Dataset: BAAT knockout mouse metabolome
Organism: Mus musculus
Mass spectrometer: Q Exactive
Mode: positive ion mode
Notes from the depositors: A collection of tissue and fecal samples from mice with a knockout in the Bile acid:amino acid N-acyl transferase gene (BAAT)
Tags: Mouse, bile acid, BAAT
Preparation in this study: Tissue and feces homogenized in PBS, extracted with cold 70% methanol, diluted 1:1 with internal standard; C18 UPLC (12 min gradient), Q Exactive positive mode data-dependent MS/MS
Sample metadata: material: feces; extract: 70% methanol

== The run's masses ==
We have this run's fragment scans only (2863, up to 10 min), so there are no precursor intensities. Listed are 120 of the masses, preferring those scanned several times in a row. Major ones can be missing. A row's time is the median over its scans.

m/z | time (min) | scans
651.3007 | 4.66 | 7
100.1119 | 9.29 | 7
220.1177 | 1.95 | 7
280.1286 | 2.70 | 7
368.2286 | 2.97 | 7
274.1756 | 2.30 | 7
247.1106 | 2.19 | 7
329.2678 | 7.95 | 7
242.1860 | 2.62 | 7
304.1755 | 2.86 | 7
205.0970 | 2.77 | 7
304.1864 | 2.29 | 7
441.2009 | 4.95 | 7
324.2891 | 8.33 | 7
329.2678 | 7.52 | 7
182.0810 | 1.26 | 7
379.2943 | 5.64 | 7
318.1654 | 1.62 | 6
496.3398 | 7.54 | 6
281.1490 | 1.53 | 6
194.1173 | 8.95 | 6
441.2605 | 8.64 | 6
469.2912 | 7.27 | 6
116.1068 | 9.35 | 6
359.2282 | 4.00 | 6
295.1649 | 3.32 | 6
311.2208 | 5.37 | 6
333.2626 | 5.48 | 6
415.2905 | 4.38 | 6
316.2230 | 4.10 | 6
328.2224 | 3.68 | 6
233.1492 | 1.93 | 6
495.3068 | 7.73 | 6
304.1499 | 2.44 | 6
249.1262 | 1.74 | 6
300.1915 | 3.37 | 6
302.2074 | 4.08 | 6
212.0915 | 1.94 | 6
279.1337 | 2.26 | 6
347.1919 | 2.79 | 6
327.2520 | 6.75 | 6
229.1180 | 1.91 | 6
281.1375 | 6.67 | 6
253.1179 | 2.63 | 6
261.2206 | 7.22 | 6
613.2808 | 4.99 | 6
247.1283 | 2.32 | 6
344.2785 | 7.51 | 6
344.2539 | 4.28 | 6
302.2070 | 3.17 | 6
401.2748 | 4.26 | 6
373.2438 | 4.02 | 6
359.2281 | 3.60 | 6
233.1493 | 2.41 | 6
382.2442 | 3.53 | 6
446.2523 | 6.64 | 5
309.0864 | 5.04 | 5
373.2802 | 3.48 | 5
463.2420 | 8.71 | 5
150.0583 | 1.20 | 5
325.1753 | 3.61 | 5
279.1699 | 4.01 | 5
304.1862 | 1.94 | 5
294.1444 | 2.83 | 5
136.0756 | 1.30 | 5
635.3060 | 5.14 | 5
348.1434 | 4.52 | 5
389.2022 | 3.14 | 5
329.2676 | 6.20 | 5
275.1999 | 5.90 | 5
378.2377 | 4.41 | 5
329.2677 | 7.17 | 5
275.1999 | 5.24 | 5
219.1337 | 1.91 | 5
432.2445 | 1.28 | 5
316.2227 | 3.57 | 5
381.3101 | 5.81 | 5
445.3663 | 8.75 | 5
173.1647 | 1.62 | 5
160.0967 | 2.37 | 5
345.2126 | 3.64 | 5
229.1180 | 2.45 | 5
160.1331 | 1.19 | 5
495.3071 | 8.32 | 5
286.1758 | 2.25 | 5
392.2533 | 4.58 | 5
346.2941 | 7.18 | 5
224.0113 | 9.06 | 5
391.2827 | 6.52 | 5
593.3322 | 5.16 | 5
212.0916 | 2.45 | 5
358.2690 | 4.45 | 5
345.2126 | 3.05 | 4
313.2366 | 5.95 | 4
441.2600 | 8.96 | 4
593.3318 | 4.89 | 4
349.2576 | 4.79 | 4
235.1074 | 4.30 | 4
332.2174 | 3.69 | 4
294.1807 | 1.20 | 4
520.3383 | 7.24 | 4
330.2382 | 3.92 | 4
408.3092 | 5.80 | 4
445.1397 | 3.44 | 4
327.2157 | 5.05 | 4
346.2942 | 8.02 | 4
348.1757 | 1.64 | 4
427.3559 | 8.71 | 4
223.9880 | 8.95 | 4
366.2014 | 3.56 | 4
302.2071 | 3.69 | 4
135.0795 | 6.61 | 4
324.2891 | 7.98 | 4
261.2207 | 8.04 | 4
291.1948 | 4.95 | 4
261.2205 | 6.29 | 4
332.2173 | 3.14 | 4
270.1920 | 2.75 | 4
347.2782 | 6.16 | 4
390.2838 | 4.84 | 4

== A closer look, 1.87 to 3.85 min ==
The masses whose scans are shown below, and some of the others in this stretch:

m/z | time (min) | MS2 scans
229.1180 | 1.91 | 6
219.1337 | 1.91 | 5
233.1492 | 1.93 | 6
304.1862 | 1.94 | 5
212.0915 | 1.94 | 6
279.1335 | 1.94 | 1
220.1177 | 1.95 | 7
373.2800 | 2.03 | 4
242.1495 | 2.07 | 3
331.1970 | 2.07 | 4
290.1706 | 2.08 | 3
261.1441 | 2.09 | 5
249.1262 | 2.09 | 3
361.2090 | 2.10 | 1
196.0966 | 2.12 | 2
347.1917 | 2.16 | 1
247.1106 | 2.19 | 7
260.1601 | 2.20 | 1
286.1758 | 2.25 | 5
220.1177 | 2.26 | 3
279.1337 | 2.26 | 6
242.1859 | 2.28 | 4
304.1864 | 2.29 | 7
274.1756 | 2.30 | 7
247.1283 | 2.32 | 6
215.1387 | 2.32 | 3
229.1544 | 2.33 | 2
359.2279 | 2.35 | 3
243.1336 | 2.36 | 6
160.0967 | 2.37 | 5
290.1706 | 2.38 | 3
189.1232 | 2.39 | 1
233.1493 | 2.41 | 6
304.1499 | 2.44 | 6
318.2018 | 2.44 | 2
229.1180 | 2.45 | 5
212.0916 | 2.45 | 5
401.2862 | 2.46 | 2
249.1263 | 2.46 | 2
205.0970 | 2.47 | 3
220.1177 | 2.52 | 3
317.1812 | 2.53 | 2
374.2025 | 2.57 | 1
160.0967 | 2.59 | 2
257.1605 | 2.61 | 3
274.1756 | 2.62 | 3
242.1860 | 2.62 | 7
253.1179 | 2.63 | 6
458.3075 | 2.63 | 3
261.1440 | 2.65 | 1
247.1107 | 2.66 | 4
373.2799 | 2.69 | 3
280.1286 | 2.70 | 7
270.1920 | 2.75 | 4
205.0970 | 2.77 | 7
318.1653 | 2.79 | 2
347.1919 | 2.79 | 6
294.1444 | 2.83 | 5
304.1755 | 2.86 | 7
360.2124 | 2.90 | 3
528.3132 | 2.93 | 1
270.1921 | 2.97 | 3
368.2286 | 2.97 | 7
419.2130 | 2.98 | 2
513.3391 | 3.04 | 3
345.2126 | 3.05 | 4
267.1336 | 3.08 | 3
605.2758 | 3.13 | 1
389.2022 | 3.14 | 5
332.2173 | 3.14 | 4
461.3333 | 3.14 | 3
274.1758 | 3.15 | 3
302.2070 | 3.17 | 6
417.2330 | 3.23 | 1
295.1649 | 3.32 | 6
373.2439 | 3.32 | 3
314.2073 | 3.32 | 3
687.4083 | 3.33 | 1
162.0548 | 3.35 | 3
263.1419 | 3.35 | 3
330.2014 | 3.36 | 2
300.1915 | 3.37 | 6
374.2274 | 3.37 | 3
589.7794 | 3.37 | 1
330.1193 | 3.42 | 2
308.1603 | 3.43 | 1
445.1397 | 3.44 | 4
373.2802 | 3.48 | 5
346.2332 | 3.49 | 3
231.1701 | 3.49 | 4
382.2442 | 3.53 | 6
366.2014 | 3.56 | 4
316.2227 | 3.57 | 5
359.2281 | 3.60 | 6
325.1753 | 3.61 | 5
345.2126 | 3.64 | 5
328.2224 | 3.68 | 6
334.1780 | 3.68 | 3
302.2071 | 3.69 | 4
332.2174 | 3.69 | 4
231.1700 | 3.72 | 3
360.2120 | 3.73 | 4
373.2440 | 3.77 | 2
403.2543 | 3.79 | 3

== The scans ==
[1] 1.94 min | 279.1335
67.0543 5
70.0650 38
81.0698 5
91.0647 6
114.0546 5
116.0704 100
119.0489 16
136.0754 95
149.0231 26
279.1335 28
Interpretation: Tentative: tyrosyl-proline (C14H18N2O4, [M+H]+), NC(Cc1ccc(O)cc1)C(=O)N1CCCC1C(=O)O, or a close isomer.
Peak formulas, by exact mass:
  70.0650 C4H8N+
  114.0546 C5H8NO2+
  116.0704 C5H10NO2+
  119.0489 C8H7O+
  136.0754 C8H10NO+
  279.1335 C14H19N2O4+ (precursor)

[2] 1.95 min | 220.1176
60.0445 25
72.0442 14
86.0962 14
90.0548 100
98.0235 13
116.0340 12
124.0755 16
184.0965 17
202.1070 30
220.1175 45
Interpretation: Level 2: pantothenic acid | C9H17NO5 | [M+H]+ | CC(C)(CO)C(O)C(=O)NCCC(=O)O Isomers are not excluded.
Peak formulas, by exact mass:
  72.0442 C3H6NO+
  86.0962 C5H12N+
  90.0548 C3H8NO2+
  98.0235 C4H4NO2+
  116.0340 C4H6NO3+ (piece *C(=O)NCCC(=O)O)
  124.0755 C7H10NO+
  184.0965 C9H14NO3+ loss of 2 H2O
  202.1070 C9H16NO4+ loss of H2O
  220.1175 C9H18NO5+ (precursor)

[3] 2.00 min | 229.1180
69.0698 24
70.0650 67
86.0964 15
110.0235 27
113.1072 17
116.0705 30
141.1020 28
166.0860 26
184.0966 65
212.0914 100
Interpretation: Composition C10H17N2O4+; not identified further. Likely class: Carboxylic acids and derivatives.
Peak formulas, by exact mass:
  69.0698 C5H9+
  70.0650 C4H8N+
  86.0964 C5H12N+
  110.0235 C5H4NO2+
  113.1072 C6H13N2+
  116.0705 C5H10NO2+
  141.1020 C7H13N2O+ loss of C3H4O3
  166.0860 C9H12NO2+ loss of CH5NO2
  184.0966 C9H14NO3+ loss of CH3NO
  212.0914 C10H14NO4+ loss of NH3

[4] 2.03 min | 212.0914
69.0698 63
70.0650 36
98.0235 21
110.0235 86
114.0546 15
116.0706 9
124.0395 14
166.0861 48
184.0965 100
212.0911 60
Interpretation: Composition C10H14NO4+; not identified further.
Peak formulas, by exact mass:
  69.0698 C5H9+
  70.0650 C4H8N+
  98.0235 C4H4NO2+
  110.0235 C5H4NO2+
  114.0546 C5H8NO2+ loss of C5H6O2
  116.0706 C5H10NO2+ loss of C5H4O2
  124.0395 C6H6NO2+ loss of C4H8O2
  166.0861 C9H12NO2+ loss of CH2O2
  184.0965 C9H14NO3+ loss of CO
  212.0911 C10H14NO4+ (precursor)

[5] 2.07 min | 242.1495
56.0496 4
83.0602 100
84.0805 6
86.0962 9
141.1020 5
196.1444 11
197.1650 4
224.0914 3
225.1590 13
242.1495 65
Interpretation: Composition C11H20N3O3+; not identified further. Likely class: Carboxylic acids and derivatives.
Peak formulas, by exact mass:
  83.0602 C4H7N2+
  84.0805 C5H10N+
  86.0962 C5H12N+
  141.1020 C7H13N2O+
  196.1444 C10H18N3O+ loss of CH2O2
  242.1495 C11H20N3O3+ (precursor)

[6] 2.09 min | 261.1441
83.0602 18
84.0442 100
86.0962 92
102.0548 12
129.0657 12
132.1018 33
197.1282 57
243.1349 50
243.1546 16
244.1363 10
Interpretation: Likely formula C11H20N2O5 ([M+H]+, ion C11H21N2O5+). Likely class: Carboxylic acids and derivatives.
Chance of each structure for C11H20N2O5 [M+H]+:
  glutamylisoleucine, CCC(C)C(NC(=O)C(N)CCC(=O)O)C(=O)O: 0.43
  Glu-Leu, CC(C)CC(NC(=O)C(N)CCC(=O)O)C(=O)O: 0.03
  gamma-Glu-Ile, CCC(C)C(NC(=O)CCC(N)C(=O)O)C(=O)O: 0.03
  something else: 0.51
Peak formulas, by exact mass:
  83.0602 C4H7N2+
  84.0442 C4H6NO+
  86.0962 C5H12N+
  102.0548 C4H8NO2+
  129.0657 C5H9N2O2+
  132.1018 C6H14NO2+
  197.1282 C10H17N2O2+ loss of CH2O2 + H2O

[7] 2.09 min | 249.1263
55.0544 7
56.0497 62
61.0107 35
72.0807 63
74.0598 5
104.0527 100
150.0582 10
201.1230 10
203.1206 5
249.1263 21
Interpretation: Tentative: met-val (C10H20N2O3S, [M+H]+), CSCCC(N)C(=O)NC(C(=O)O)C(C)C, or a close isomer.
Peak formulas, by exact mass:
  55.0544 C4H7+
  56.0497 C3H6N+
  61.0107 C2H5S+
  72.0807 C4H10N+
  74.0598 C3H8NO+
  104.0527 C4H10NS+
  201.1230 C9H17N2O3+ loss of CH4S
  203.1206 C9H19N2OS+ loss of CH2O2
  249.1263 C10H21N2O3S+ (precursor)

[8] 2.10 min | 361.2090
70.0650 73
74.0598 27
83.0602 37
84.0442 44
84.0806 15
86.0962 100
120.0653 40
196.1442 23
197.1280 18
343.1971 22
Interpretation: Likely formula C15H28N4O6 ([M+H]+, ion C15H29N4O6+).
Peak formulas, by exact mass:
  70.0650 C4H8N+
  74.0598 C3H8NO+
  83.0602 C4H7N2+
  84.0442 C4H6NO+
  84.0806 C5H10N+
  86.0962 C5H12N+
  120.0653 C4H10NO3+
  196.1442 C10H18N3O+
  197.1280 C10H17N2O2+
  343.1971 C15H27N4O5+ loss of H2O

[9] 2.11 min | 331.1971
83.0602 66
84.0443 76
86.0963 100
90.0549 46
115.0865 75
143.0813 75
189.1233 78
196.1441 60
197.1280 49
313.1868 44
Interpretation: Likely formula C14H26N4O5 ([M+H]+, ion C14H27N4O5+).
Chance of each structure for C14H26N4O5 [M+H]+:
  Gln-Leu-Ala, CC(C)CC(NC(=O)C(N)CCC(N)=O)C(=O)NC(C)C(=O)O: 0.15
  Gln-Ile-Ala, CCC(C)C(NC(=O)C(N)CCC(N)=O)C(=O)NC(C)C(=O)O: 0.06
  something else: 0.79
Peak formulas, by exact mass:
  83.0602 C4H7N2+
  84.0443 C4H6NO+
  86.0963 C5H12N+
  90.0549 C3H8NO2+
  115.0865 C5H11N2O+
  143.0813 C6H11N2O2+
  189.1233 C8H17N2O3+
  196.1441 C10H18N3O+
  197.1280 C10H17N2O2+
  313.1868 C14H25N4O4+ loss of H2O

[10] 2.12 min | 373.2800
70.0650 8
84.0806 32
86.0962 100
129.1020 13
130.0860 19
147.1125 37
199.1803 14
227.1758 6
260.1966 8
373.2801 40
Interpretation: [M+H]+ of isoleucylisoleucyllysine (C18H36N4O4); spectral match. CCC(C)C(N)C(=O)NC(C(=O)NC(CCCCN)C(=O)O)C(C)CC A positional isomer or stereoisomer could give the same spectrum. Compound class: Organic Polymers / Polypeptides.
Peak formulas, by exact mass:
  70.0650 C4H8N+
  84.0806 C5H10N+
  86.0962 C5H12N+
  129.1020 C6H13N2O+
  130.0860 C6H12NO2+
  147.1125 C6H15N2O2+
  199.1803 C11H23N2O+
  227.1758 C12H23N2O2+
  260.1966 C12H26N3O3+
  373.2801 C18H37N4O4+ (precursor)

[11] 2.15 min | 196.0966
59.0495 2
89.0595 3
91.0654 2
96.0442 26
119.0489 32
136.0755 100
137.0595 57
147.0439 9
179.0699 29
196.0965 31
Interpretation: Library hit: Tyrosine methyl ester; C10H13NO3; [M+H]+; c1cc(O)ccc1CC(N)C(=O)OC. Compound class: Carboxylic acids and derivatives.
Peak formulas, by exact mass:
  119.0489 C8H7O+ loss of C2H7NO2
  136.0755 C8H10NO+ tyrosine immonium
  137.0595 C8H9O2+ loss of C2H5NO
  147.0439 C9H7O2+
  179.0699 C10H11O3+ loss of NH3
  196.0965 C10H14NO3+ (precursor)

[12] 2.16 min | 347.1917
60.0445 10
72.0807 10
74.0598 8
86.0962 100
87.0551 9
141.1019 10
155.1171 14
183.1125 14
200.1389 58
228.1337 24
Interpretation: Likely formula C14H26N4O6 ([M+H]+, ion C14H27N4O6+).
Chance of each structure for C14H26N4O6 [M+H]+:
  Asn-Ile-Thr, CCC(C)C(NC(=O)C(N)CC(N)=O)C(=O)NC(C(=O)O)C(C)O: 0.13
  Asn-Leu-Thr, CC(C)CC(NC(=O)C(N)CC(N)=O)C(=O)NC(C(=O)O)C(C)O: 0.04
  something else: 0.83
Peak formulas, by exact mass:
  60.0445 C2H6NO+
  72.0807 C4H10N+
  74.0598 C3H8NO+
  86.0962 C5H12N+
  87.0551 C3H7N2O+
  141.1019 C7H13N2O+
  155.1171 C8H15N2O+
  183.1125 C9H15N2O2+
  200.1389 C9H18N3O2+
  228.1337 C10H18N3O3+

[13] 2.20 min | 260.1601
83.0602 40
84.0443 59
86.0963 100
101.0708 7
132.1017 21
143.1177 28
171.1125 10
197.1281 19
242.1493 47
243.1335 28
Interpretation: Likely formula C11H21N3O4 ([M+H]+, ion C11H22N3O4+). Likely class: Carboxylic acids and derivatives.
Chance of each structure for C11H21N3O4 [M+H]+:
  Gln-Ile, CCC(C)C(NC(=O)C(N)CCC(N)=O)C(=O)O: 0.13
  Gln-Leu, CC(C)CC(NC(=O)C(N)CCC(N)=O)C(=O)O: 0.04
  something else: 0.83
Peak formulas, by exact mass:
  83.0602 C4H7N2+
  84.0443 C4H6NO+
  86.0963 C5H12N+
  101.0708 C4H9N2O+
  132.1017 C6H14NO2+
  143.1177 C7H15N2O+
  171.1125 C8H15N2O2+ loss of C3H7NO2
  197.1281 C10H17N2O2+ loss of CH5NO2
  242.1493 C11H20N3O3+ loss of H2O
  243.1335 C11H19N2O4+ loss of NH3

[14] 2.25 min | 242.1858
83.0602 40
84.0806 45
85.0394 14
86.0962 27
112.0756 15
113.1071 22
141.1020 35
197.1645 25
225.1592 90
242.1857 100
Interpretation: Likely formula C12H23N3O2 ([M+H]+, ion C12H24N3O2+).
Chance of each structure for C12H23N3O2 [M+H]+:
  3-(4-aminobutyl)-6-(2-methylpropyl)piperazine-2,5-dione, CC(C)CC1NC(=O)C(CCCCN)NC1=O: 0.40
  3-(4-aminobutyl)-6-[(2S)-butan-2-yl]piperazine-2,5-dione, CCC(C)C1NC(=O)C(CCCCN)NC1=O (in silico): 0.10
  something else: 0.50
Peak formulas, by exact mass:
  83.0602 C4H7N2+
  84.0806 C5H10N+
  85.0394 C3H5N2O+
  86.0962 C5H12N+
  112.0756 C6H10NO+
  113.1071 C6H13N2+
  141.1020 C7H13N2O+
  197.1645 C11H21N2O+ loss of CH3NO
  225.1592 C12H21N2O2+ loss of NH3
  242.1857 C12H24N3O2+ (precursor)

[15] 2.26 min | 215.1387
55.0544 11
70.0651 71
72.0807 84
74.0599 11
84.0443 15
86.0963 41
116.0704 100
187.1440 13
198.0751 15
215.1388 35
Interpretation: Formula C10H18N2O3, ion [M+H]+. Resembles Valylproline (CC(C)C(N)C(=O)N1CCCC1C(=O)O) but not peak for peak; possibly an isomer.
Peak formulas, by exact mass:
  55.0544 C4H7+
  70.0651 C4H8N+
  72.0807 C4H10N+
  86.0963 C5H12N+
  116.0704 C5H10NO2+ loss of C5H9NO
  215.1388 C10H19N2O3+ (precursor)

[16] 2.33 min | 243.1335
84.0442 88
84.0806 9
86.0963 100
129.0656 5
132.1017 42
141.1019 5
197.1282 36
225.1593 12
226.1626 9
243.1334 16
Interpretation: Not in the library, but it fragments like Pyroglutamylvaline (CC(C)C(NC(=O)C1CCC(=O)N1)C(=O)O) offset by +14.0157 = +CH2. 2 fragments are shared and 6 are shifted. Likely C11H18N2O4, observed as [M+H]+. Treat the relationship as a lead only.
Peak formulas, by exact mass:
  84.0442 C4H6NO+
  84.0806 C5H10N+
  86.0963 C5H12N+
  129.0656 C5H9N2O2+
  132.1017 C6H14NO2+
  197.1282 C10H17N2O2+ loss of CH2O2
  243.1334 C11H19N2O4+ (precursor)

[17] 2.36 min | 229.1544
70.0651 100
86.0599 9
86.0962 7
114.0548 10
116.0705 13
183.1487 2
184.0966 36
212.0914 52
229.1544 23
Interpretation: Likely formula C11H20N2O3 ([M+H]+, ion C11H21N2O3+).
Chance of each structure for C11H20N2O3 [M+H]+:
  1-(6-aminohexanoyl)pyrrolidine-2-carboxylic acid, NCCCCCC(=O)N1CCCC1C(=O)O (in silico): 0.10
  something else: 0.90
Peak formulas, by exact mass:
  70.0651 C4H8N+
  86.0599 C4H8NO+
  86.0962 C5H12N+
  114.0548 C5H8NO2+
  116.0705 C5H10NO2+
  184.0966 C9H14NO3+ loss of C2H7N
  229.1544 C11H21N2O3+ (precursor)

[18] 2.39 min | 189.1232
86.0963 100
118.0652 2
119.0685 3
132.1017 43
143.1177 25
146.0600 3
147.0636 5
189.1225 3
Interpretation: Likely formula C8H16N2O3 ([M+H]+, ion C8H17N2O3+). Likely class: Carboxylic acids and derivatives.
Chance of each structure for C8H16N2O3 [M+H]+:
  Gly-Ile, CCC(C)C(NC(=O)CN)C(=O)O: 0.15
  Gly-Leu, CC(C)CC(NC(=O)CN)C(=O)O: 0.12
  something else: 0.73
Peak formulas, by exact mass:
  86.0963 C5H12N+
  132.1017 C6H14NO2+ loss of C2H3NO
  143.1177 C7H15N2O+ loss of CH2O2
  189.1225 C8H17N2O3+ (precursor)

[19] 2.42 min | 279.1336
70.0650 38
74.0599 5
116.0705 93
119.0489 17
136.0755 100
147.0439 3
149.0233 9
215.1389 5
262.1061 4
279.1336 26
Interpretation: C14H18N2O4, seen as [M+H]+. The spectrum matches tyrosyl-proline, NC(Cc1ccc(O)cc1)C(=O)N1CCCC1C(=O)O (MSI level 2). (Organic acids and derivatives / Carboxylic acids and derivatives).
Peak formulas, by exact mass:
  70.0650 C4H8N+ pyrrolinium (proline/pyrrolidine immonium)
  116.0705 C5H10NO2+ (piece *N1CCCC1C(=O)O)
  119.0489 C8H7O+
  136.0755 C8H10NO+ tyrosine immonium
  147.0439 C9H7O2+
  262.1061 C14H16NO4+ loss of NH3
  279.1336 C14H19N2O4+ (precursor)

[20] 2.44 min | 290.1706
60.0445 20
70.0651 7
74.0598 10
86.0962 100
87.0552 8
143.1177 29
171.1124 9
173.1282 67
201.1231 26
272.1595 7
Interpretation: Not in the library, but it fragments like Ser-Ile (CCC(C)C(NC(=O)C(N)CO)C(=O)O) offset by +71.0371 = +C3H5NO. 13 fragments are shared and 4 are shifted. Formula C12H23N3O5, [M+H]+. The formula is firmer than the structure.
Peak formulas, by exact mass:
  60.0445 C2H6NO+
  70.0651 C4H8N+
  74.0598 C3H8NO+
  86.0962 C5H12N+
  87.0552 C3H7N2O+
  143.1177 C7H15N2O+
  171.1124 C8H15N2O2+
  173.1282 C8H17N2O2+
  201.1231 C9H17N2O3+ loss of C3H7NO2
  272.1595 C12H22N3O4+ loss of H2O

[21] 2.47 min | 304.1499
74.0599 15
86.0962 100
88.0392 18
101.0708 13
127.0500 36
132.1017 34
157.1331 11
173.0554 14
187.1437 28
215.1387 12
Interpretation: Likely formula C12H21N3O6 ([M+H]+, ion C12H22N3O6+).
Chance of each structure for C12H21N3O6 [M+H]+:
  Gly-Asp-Leu, CC(C)CC(NC(=O)C(CC(=O)O)NC(=O)CN)C(=O)O: 0.11
  Gly-Asp-Ile, CCC(C)C(NC(=O)C(CC(=O)O)NC(=O)CN)C(=O)O: 0.11
  something else: 0.78
Peak formulas, by exact mass:
  74.0599 C3H8NO+
  86.0962 C5H12N+
  88.0392 C3H6NO2+
  101.0708 C4H9N2O+
  127.0500 C5H7N2O2+
  132.1017 C6H14NO2+
  157.1331 C8H17N2O+
  173.0554 C6H9N2O4+
  187.1437 C9H19N2O2+
  215.1387 C10H19N2O3+ loss of C2H3NO3

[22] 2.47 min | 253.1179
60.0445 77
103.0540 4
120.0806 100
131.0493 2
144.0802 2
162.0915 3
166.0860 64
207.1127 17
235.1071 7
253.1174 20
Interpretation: Tentative: Ser-phe (C12H16N2O4, [M+H]+), NC(CO)C(=O)NC(Cc1ccccc1)C(=O)O, or a close isomer.
Peak formulas, by exact mass:
  60.0445 C2H6NO+
  120.0806 C8H10N+
  131.0493 C9H7O+
  144.0802 C10H10N+
  162.0915 C10H12NO+ loss of C2H5NO3
  166.0860 C9H12NO2+ loss of C3H5NO2
  207.1127 C11H15N2O2+ loss of CH2O2
  235.1071 C12H15N2O3+ loss of H2O
  253.1174 C12H17N2O4+ (precursor)

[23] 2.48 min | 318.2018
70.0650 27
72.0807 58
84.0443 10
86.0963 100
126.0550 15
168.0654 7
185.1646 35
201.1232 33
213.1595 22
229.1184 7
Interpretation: Likely formula C14H27N3O5 ([M+H]+, ion C14H28N3O5+). Likely class: Polypeptides.
Chance of each structure for C14H27N3O5 [M+H]+:
  Val-Ile-Ser, CCC(C)C(NC(=O)C(N)C(C)C)C(=O)NC(CO)C(=O)O: 0.13
  Val-Leu-Ser, CC(C)CC(NC(=O)C(N)C(C)C)C(=O)NC(CO)C(=O)O: 0.06
  Ile-Val-Ser, CCC(C)C(N)C(=O)NC(C(=O)NC(CO)C(=O)O)C(C)C: 0.06
  Leu-Val-Ser, CC(C)CC(N)C(=O)NC(C(=O)NC(CO)C(=O)O)C(C)C: 0.03
  something else: 0.72
Peak formulas, by exact mass:
  70.0650 C4H8N+
  72.0807 C4H10N+
  84.0443 C4H6NO+
  86.0963 C5H12N+
  126.0550 C6H8NO2+
  168.0654 C8H10NO3+
  185.1646 C10H21N2O+
  201.1232 C9H17N2O3+
  213.1595 C11H21N2O2+
  229.1184 C10H17N2O4+ loss of C4H11NO

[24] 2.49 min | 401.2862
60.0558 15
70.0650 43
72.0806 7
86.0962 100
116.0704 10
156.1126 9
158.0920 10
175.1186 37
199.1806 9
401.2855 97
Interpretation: isoleucylleucylarginine, CCC(C)C(N)C(=O)NC(CC(C)C)C(=O)NC(CCCN=C(N)N)C(=O)O or a close isomer (C18H36N6O4, [M+H]+). Likely class: Polypeptides.
Peak formulas, by exact mass:
  70.0650 C4H8N+
  72.0806 C4H10N+
  86.0962 C5H12N+
  116.0704 C5H10NO2+
  156.1126 C7H14N3O+
  158.0920 C6H12N3O2+
  175.1186 C6H15N4O2+
  199.1806 C11H23N2O+
  401.2855 C18H37N6O4+ (precursor)

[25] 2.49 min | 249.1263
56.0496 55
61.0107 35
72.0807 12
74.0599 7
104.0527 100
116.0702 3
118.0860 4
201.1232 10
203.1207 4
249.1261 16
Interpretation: Neutral formula C10H20N2O3S ([M+H]+); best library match met-val, SMILES CSCCC(N)C(=O)NC(C(=O)O)C(C)C. Compound class: Organic acids and derivatives > Carboxylic acids and derivatives.
Peak formulas, by exact mass:
  56.0496 C3H6N+
  61.0107 C2H5S+
  72.0807 C4H10N+ valine immonium
  74.0599 C3H8NO+
  104.0527 C4H10NS+ (piece *C(N)CCSC)
  116.0702 C5H10NO2+ (piece *NC(C(=O)O)C(C)C)
  118.0860 C5H12NO2+ (piece *NC(C(=O)O)C(C)C)
  201.1232 C9H17N2O3+ loss of CH4S
  203.1207 C9H19N2OS+ loss of CH2O2
  249.1261 C10H21N2O3S+ (precursor)

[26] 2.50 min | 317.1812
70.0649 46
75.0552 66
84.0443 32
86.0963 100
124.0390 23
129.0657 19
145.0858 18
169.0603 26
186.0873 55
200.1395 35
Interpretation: Likely formula C13H24N4O5 ([M+H]+, ion C13H25N4O5+).
Chance of each structure for C13H24N4O5 [M+H]+:
  Ile-Asn-Ala, CCC(C)C(N)C(=O)NC(CC(N)=O)C(=O)NC(C)C(=O)O: 0.16
  Leu-Asn-Ala, CC(C)CC(N)C(=O)NC(CC(N)=O)C(=O)NC(C)C(=O)O: 0.06
  Gly-Gln-Ile, CCC(C)C(NC(=O)C(CCC(N)=O)NC(=O)CN)C(=O)O: 0.03
  something else: 0.75
Peak formulas, by exact mass:
  70.0649 C4H8N+
  75.0552 C2H7N2O+
  84.0443 C4H6NO+
  86.0963 C5H12N+
  124.0390 C6H6NO2+
  129.0657 C5H9N2O2+
  145.0858 C7H13O3+
  169.0603 C7H9N2O3+
  186.0873 C7H12N3O3+
  200.1395 C9H18N3O2+

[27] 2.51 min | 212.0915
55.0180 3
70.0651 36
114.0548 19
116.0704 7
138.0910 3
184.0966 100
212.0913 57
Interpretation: Composition C10H14NO4+; not identified further. Likely class: Carboxylic acids and derivatives.
Peak formulas, by exact mass:
  70.0651 C4H8N+
  114.0548 C5H8NO2+ loss of C5H6O2
  116.0704 C5H10NO2+ loss of C5H4O2
  184.0966 C9H14NO3+ loss of CO
  212.0913 C10H14NO4+ (precursor)

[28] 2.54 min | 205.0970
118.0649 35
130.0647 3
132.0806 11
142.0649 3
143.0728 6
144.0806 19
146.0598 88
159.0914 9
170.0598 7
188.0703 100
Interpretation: Level 2: Tryptophan | C11H12N2O2 | [M+H]+ | NC(Cc1c[nH]c2ccccc12)C(=O)O.
Peak formulas, by exact mass:
  118.0649 C8H8N+ (piece *c1c[nH]c2ccccc12)
  130.0647 C9H8N+ indolylmethyl (quinolinium)
  132.0806 C9H10N+ (piece *Cc1c[nH]c2ccccc12)
  142.0649 C10H8N+ loss of CH5NO2
  144.0806 C10H10N+ loss of CH3NO2
  146.0598 C9H8NO+ loss of C2H5NO
  159.0914 C10H11N2+ tryptophan immonium
  170.0598 C11H8NO+ loss of H2O + NH3
  188.0703 C11H10NO2+ loss of NH3

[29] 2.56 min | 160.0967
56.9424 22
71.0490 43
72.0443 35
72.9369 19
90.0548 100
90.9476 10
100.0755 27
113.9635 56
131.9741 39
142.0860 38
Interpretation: Likely formula C7H13NO3 ([M+H]+, ion C7H14NO3+).
Peak formulas, by exact mass:
  71.0490 C4H7O+ loss of C3H7NO2
  72.0443 C3H6NO+ loss of C4H8O2
  90.0548 C3H8NO2+ loss of C4H6O
  100.0755 C5H10NO+ loss of C2H4O2
  142.0860 C7H12NO2+ loss of H2O

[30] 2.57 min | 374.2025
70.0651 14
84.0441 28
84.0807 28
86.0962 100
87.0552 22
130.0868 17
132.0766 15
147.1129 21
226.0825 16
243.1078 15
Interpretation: Likely formula C15H27N5O6 ([M+H]+, ion C15H28N5O6+).
Peak formulas, by exact mass:
  70.0651 C4H8N+
  84.0441 C4H6NO+
  84.0807 C5H10N+
  86.0962 C5H12N+
  87.0552 C3H7N2O+
  130.0868 C6H12NO2+
  132.0766 C4H10N3O2+
  147.1129 C6H15N2O2+
  226.0825 C9H12N3O4+
  243.1078 C9H15N4O4+

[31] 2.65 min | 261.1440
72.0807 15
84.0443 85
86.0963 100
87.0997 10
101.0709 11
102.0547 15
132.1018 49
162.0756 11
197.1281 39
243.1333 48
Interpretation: Likely formula C11H20N2O5 ([M+H]+, ion C11H21N2O5+).
Chance of each structure for C11H20N2O5 [M+H]+:
  glutamylisoleucine, CCC(C)C(NC(=O)C(N)CCC(=O)O)C(=O)O: 0.43
  Glu-Leu, CC(C)CC(NC(=O)C(N)CCC(=O)O)C(=O)O: 0.03
  gamma-Glu-Ile, CCC(C)C(NC(=O)CCC(N)C(=O)O)C(=O)O: 0.03
  something else: 0.51
Peak formulas, by exact mass:
  72.0807 C4H10N+
  84.0443 C4H6NO+
  86.0963 C5H12N+
  101.0709 C4H9N2O+
  102.0547 C4H8NO2+
  132.1018 C6H14NO2+
  162.0756 C6H12NO4+ loss of C5H9NO
  197.1281 C10H17N2O2+ loss of CH2O2 + H2O
  243.1333 C11H19N2O4+ loss of H2O

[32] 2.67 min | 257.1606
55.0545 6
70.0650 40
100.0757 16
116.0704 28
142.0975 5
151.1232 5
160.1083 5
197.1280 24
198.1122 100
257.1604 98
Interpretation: Likely formula C11H20N4O3 ([M+H]+, ion C11H21N4O3+). Likely class: Carboxylic acids and derivatives.
Chance of each structure for C11H20N4O3 [M+H]+:
  N=C(N)NCCCCC(=O)N1CCCC1C(=O)O (in silico): 0.20
  something else: 0.80
Peak formulas, by exact mass:
  55.0545 C4H7+
  70.0650 C4H8N+
  100.0757 C5H10NO+
  116.0704 C5H10NO2+
  142.0975 C6H12N3O+
  151.1232 C9H15N2+
  160.1083 C6H14N3O2+ loss of C5H7NO
  197.1280 C10H17N2O2+ loss of CH4N2O
  198.1122 C10H16NO3+ loss of CH5N3
  257.1604 C11H21N4O3+ (precursor)

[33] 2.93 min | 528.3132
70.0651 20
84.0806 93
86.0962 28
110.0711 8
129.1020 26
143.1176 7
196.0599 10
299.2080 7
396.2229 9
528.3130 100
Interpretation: Small ions: 143.1176 C7H15N2O+, 129.1020 C6H13N2O+, 110.0711 C5H8N3+, 86.0962 C5H12N+, 84.0806 C5H10N+, 70.0651 C4H8N+. Commonly read as 86.0962 (leucine or isoleucine immonium), 84.0806 (lysine or pipecolate immonium), 70.0651 (proline immonium), though other structures fit.

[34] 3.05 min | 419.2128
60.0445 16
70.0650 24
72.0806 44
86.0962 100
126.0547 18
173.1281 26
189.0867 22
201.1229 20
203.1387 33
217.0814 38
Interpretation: Likely formula C17H30N4O8 ([M+H]+, ion C17H31N4O8+).
Peak formulas, by exact mass:
  60.0445 C2H6NO+
  70.0650 C4H8N+
  72.0806 C4H10N+
  86.0962 C5H12N+
  126.0547 C6H8NO2+
  173.1281 C8H17N2O2+
  189.0867 C7H13N2O4+
  201.1229 C9H17N2O3+
  203.1387 C9H19N2O3+
  217.0814 C8H13N2O5+

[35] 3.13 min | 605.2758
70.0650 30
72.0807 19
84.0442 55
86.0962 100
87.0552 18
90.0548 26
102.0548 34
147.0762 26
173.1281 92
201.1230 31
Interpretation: Likely formula C24H40N6O12 ([M+H]+, ion C24H41N6O12+). Likely class: Polypeptides.
Peak formulas, by exact mass:
  70.0650 C4H8N+
  72.0807 C4H10N+
  84.0442 C4H6NO+
  86.0962 C5H12N+
  87.0552 C3H7N2O+
  90.0548 C3H8NO2+
  102.0548 C4H8NO2+
  147.0762 C5H11N2O3+
  173.1281 C8H17N2O2+
  201.1230 C9H17N2O3+

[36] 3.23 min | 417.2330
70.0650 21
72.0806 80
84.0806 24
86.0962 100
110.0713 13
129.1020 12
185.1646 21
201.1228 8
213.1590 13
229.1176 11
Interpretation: Ion formula probably C18H33N4O7+.
Peak formulas, by exact mass:
  70.0650 C4H8N+
  72.0806 C4H10N+
  84.0806 C5H10N+
  86.0962 C5H12N+
  110.0713 C5H8N3+
  129.1020 C6H13N2O+
  185.1646 C10H21N2O+
  201.1228 C9H17N2O3+
  213.1590 C11H21N2O2+
  229.1176 C10H17N2O4+

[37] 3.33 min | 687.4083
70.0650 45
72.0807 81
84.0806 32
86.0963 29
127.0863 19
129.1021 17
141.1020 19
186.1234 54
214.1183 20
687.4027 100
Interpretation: Small ions: 141.1020 C7H13N2O+, 129.1021 C6H13N2O+, 127.0863 C6H11N2O+, 86.0963 C5H12N+, 84.0806 C5H10N+, 72.0807 C4H10N+, 70.0650 C4H8N+. Commonly read as 86.0963 (leucine or isoleucine immonium), 84.0806 (lysine or pipecolate immonium), 70.0650 (proline immonium), though other structures fit.

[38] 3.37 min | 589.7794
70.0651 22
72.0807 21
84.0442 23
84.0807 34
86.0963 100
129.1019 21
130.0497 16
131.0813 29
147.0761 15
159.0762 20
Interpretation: Small ions: 159.0762 C6H11N2O3+, 147.0761 C5H11N2O3+, 131.0813 C5H11N2O2+, 130.0497 C5H8NO3+, 129.1019 C6H13N2O+, 86.0963 C5H12N+, 84.0807 C5H10N+, 84.0442 C4H6NO+, 72.0807 C4H10N+, 70.0651 C4H8N+. Commonly read as 86.0963 (leucine or isoleucine immonium), 84.0807 (lysine or pipecolate immonium), 84.0442 (glutamate or glutamine fragment), though other structures fit.

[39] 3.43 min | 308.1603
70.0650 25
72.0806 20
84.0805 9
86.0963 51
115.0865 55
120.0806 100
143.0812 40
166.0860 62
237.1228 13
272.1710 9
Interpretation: Likely formula C15H21N3O4 ([M+H]+, ion C15H22N3O4+).
Peak formulas, by exact mass:
  70.0650 C4H8N+
  72.0806 C4H10N+
  84.0805 C5H10N+
  86.0963 C5H12N+
  115.0865 C5H11N2O+
  120.0806 C8H10N+
  143.0812 C6H11N2O2+
  166.0860 C9H12NO2+
  237.1228 C12H17N2O3+ loss of C3H5NO

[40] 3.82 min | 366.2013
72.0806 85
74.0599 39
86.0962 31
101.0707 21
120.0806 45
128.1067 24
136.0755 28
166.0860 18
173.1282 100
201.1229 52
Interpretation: Tentatively Thr-Val-Phe, CC(C)C(NC(=O)C(N)C(C)O)C(=O)NC(Cc1ccccc1)C(=O)O or a related isomer (C18H27N3O5, [M+H]+). Likely class: Polypeptides.
Peak formulas, by exact mass:
  72.0806 C4H10N+
  74.0599 C3H8NO+
  86.0962 C5H12N+
  101.0707 C4H9N2O+
  120.0806 C8H10N+
  128.1067 C7H14NO+
  136.0755 C8H10NO+
  166.0860 C9H12NO2+
  173.1282 C8H17N2O2+
  201.1229 C9H17N2O3+

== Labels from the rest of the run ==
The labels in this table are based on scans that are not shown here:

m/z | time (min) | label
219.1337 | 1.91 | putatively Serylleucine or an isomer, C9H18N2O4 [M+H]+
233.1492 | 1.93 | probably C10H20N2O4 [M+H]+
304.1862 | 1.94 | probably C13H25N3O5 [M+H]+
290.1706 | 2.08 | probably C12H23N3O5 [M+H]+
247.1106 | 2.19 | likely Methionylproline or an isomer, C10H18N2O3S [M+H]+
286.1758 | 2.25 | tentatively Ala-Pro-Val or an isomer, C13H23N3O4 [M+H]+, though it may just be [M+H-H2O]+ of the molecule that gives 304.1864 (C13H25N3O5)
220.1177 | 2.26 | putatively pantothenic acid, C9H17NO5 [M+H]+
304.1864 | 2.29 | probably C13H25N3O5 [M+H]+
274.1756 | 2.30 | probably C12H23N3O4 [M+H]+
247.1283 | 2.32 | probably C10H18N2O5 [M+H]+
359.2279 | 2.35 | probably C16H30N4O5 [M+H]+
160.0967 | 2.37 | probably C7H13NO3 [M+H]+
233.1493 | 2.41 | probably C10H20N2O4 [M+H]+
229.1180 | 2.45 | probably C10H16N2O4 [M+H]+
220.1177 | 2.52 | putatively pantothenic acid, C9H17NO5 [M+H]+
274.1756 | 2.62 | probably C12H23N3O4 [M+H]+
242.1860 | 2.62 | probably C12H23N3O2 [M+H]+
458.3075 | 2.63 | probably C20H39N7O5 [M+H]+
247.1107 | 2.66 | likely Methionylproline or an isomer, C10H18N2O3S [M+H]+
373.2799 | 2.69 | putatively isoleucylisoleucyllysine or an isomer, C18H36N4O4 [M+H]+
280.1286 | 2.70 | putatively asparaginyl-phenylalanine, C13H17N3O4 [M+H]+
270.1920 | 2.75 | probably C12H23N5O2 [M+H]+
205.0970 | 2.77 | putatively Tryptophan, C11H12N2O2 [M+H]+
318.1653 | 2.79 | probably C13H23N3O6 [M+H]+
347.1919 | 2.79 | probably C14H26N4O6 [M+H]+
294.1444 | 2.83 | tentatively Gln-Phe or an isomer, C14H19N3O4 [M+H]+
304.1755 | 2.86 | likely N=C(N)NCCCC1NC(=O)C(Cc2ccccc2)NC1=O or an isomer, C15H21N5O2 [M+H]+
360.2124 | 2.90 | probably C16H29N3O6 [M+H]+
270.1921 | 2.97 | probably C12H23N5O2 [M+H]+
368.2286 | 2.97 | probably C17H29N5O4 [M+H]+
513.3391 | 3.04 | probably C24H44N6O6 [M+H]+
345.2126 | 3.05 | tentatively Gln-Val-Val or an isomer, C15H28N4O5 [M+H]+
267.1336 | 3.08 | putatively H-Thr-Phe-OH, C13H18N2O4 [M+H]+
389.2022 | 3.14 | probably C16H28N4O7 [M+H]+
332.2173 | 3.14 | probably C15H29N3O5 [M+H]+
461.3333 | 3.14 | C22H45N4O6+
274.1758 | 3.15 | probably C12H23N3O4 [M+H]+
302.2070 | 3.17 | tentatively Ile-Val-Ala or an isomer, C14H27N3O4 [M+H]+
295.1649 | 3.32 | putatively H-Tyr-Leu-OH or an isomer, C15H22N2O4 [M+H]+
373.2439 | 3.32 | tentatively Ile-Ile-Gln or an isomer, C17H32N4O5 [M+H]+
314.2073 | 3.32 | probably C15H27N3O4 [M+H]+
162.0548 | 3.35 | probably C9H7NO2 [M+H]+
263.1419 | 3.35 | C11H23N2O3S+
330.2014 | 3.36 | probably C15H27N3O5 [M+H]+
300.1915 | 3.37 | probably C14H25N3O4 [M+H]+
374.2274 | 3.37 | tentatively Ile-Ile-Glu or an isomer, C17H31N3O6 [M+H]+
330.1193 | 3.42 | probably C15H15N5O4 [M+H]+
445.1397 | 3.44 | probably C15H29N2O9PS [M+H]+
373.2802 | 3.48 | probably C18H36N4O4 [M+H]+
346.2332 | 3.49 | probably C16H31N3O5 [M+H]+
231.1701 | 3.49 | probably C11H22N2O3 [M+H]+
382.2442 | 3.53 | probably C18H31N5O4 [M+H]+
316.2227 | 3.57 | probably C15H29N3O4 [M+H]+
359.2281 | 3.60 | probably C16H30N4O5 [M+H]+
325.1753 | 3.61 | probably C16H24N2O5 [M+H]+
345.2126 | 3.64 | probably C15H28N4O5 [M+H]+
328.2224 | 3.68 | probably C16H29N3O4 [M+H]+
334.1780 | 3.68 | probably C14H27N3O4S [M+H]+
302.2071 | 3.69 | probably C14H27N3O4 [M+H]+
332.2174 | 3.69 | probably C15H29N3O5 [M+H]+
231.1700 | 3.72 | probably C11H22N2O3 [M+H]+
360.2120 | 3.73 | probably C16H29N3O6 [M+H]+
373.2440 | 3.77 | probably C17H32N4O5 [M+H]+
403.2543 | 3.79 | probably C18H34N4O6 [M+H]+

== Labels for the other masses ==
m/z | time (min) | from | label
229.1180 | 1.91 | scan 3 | C10H17N2O4+
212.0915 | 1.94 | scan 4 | C10H14NO4+
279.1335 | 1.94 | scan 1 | tentatively tyrosyl-proline or an isomer, C14H18N2O4 [M+H]+
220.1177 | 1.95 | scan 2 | putatively pantothenic acid, C9H17NO5 [M+H]+
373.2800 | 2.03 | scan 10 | putatively isoleucylisoleucyllysine or an isomer, C18H36N4O4 [M+H]+
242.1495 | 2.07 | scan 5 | C11H20N3O3+
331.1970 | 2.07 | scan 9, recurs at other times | probably C14H26N4O5 [M+H]+ (perhaps background, or a peak's tail)
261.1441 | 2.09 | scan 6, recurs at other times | probably C11H20N2O5 [M+H]+ (perhaps background, or a peak's tail)
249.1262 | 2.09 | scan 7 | tentatively met-val or an isomer, C10H20N2O3S [M+H]+
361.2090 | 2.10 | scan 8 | probably C15H28N4O6 [M+H]+
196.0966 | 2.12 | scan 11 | putatively Tyrosine methyl ester, C10H13NO3 [M+H]+
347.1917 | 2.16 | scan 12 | probably C14H26N4O6 [M+H]+
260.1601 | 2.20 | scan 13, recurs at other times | probably C11H21N3O4 [M+H]+ (perhaps background, or a peak's tail)
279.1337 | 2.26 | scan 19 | putatively tyrosyl-proline, C14H18N2O4 [M+H]+
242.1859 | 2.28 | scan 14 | probably C12H23N3O2 [M+H]+
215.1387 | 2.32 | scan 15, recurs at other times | tentatively Valylproline or an isomer, C10H18N2O3 [M+H]+ (perhaps background, or a peak's tail)
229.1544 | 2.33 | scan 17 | probably C11H20N2O3 [M+H]+
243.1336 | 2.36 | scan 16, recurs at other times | probably C11H18N2O4 [M+H]+ (perhaps background, or a peak's tail)
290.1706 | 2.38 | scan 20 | probably C12H23N3O5 [M+H]+
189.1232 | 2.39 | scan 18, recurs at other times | probably C8H16N2O3 [M+H]+ (perhaps background, or a peak's tail)
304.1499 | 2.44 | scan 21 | probably C12H21N3O6 [M+H]+
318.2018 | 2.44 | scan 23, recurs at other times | probably C14H27N3O5 [M+H]+ (perhaps background, or a peak's tail)
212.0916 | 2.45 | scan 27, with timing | probably [M+H-NH3]+ of the molecule that gives 229.1180 (C10H16N2O4)
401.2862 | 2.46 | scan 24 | isoleucylleucylarginine or an isomer, C18H36N6O4 [M+H]+
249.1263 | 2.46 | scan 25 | putatively met-val, C10H20N2O3S [M+H]+
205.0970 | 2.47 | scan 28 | putatively Tryptophan, C11H12N2O2 [M+H]+
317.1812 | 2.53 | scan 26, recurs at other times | probably C13H24N4O5 [M+H]+ (perhaps background, or a peak's tail)
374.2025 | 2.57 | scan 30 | probably C15H27N5O6 [M+H]+
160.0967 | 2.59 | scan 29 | probably C7H13NO3 [M+H]+
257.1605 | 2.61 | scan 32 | probably C11H20N4O3 [M+H]+
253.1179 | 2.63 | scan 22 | tentatively Ser-phe or an isomer, C12H16N2O4 [M+H]+
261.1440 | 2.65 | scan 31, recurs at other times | probably C11H20N2O5 [M+H]+ (perhaps background, or a peak's tail)
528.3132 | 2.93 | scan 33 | not assigned
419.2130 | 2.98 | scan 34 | probably C17H30N4O8 [M+H]+
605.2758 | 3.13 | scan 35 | probably C24H40N6O12 [M+H]+
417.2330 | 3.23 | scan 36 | tentatively C18H33N4O7+
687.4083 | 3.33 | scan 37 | not assigned
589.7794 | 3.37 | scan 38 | not assigned
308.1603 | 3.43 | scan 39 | probably C15H21N3O4 [M+H]+
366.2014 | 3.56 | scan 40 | tentatively Thr-Val-Phe or an isomer, C18H27N3O5 [M+H]+

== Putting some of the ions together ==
- At 2.45 min, 2 masses probably come from one molecule, C10H16N2O4: 229.1180 [M+H]+ and 212.0916 [M+H-NH3]+.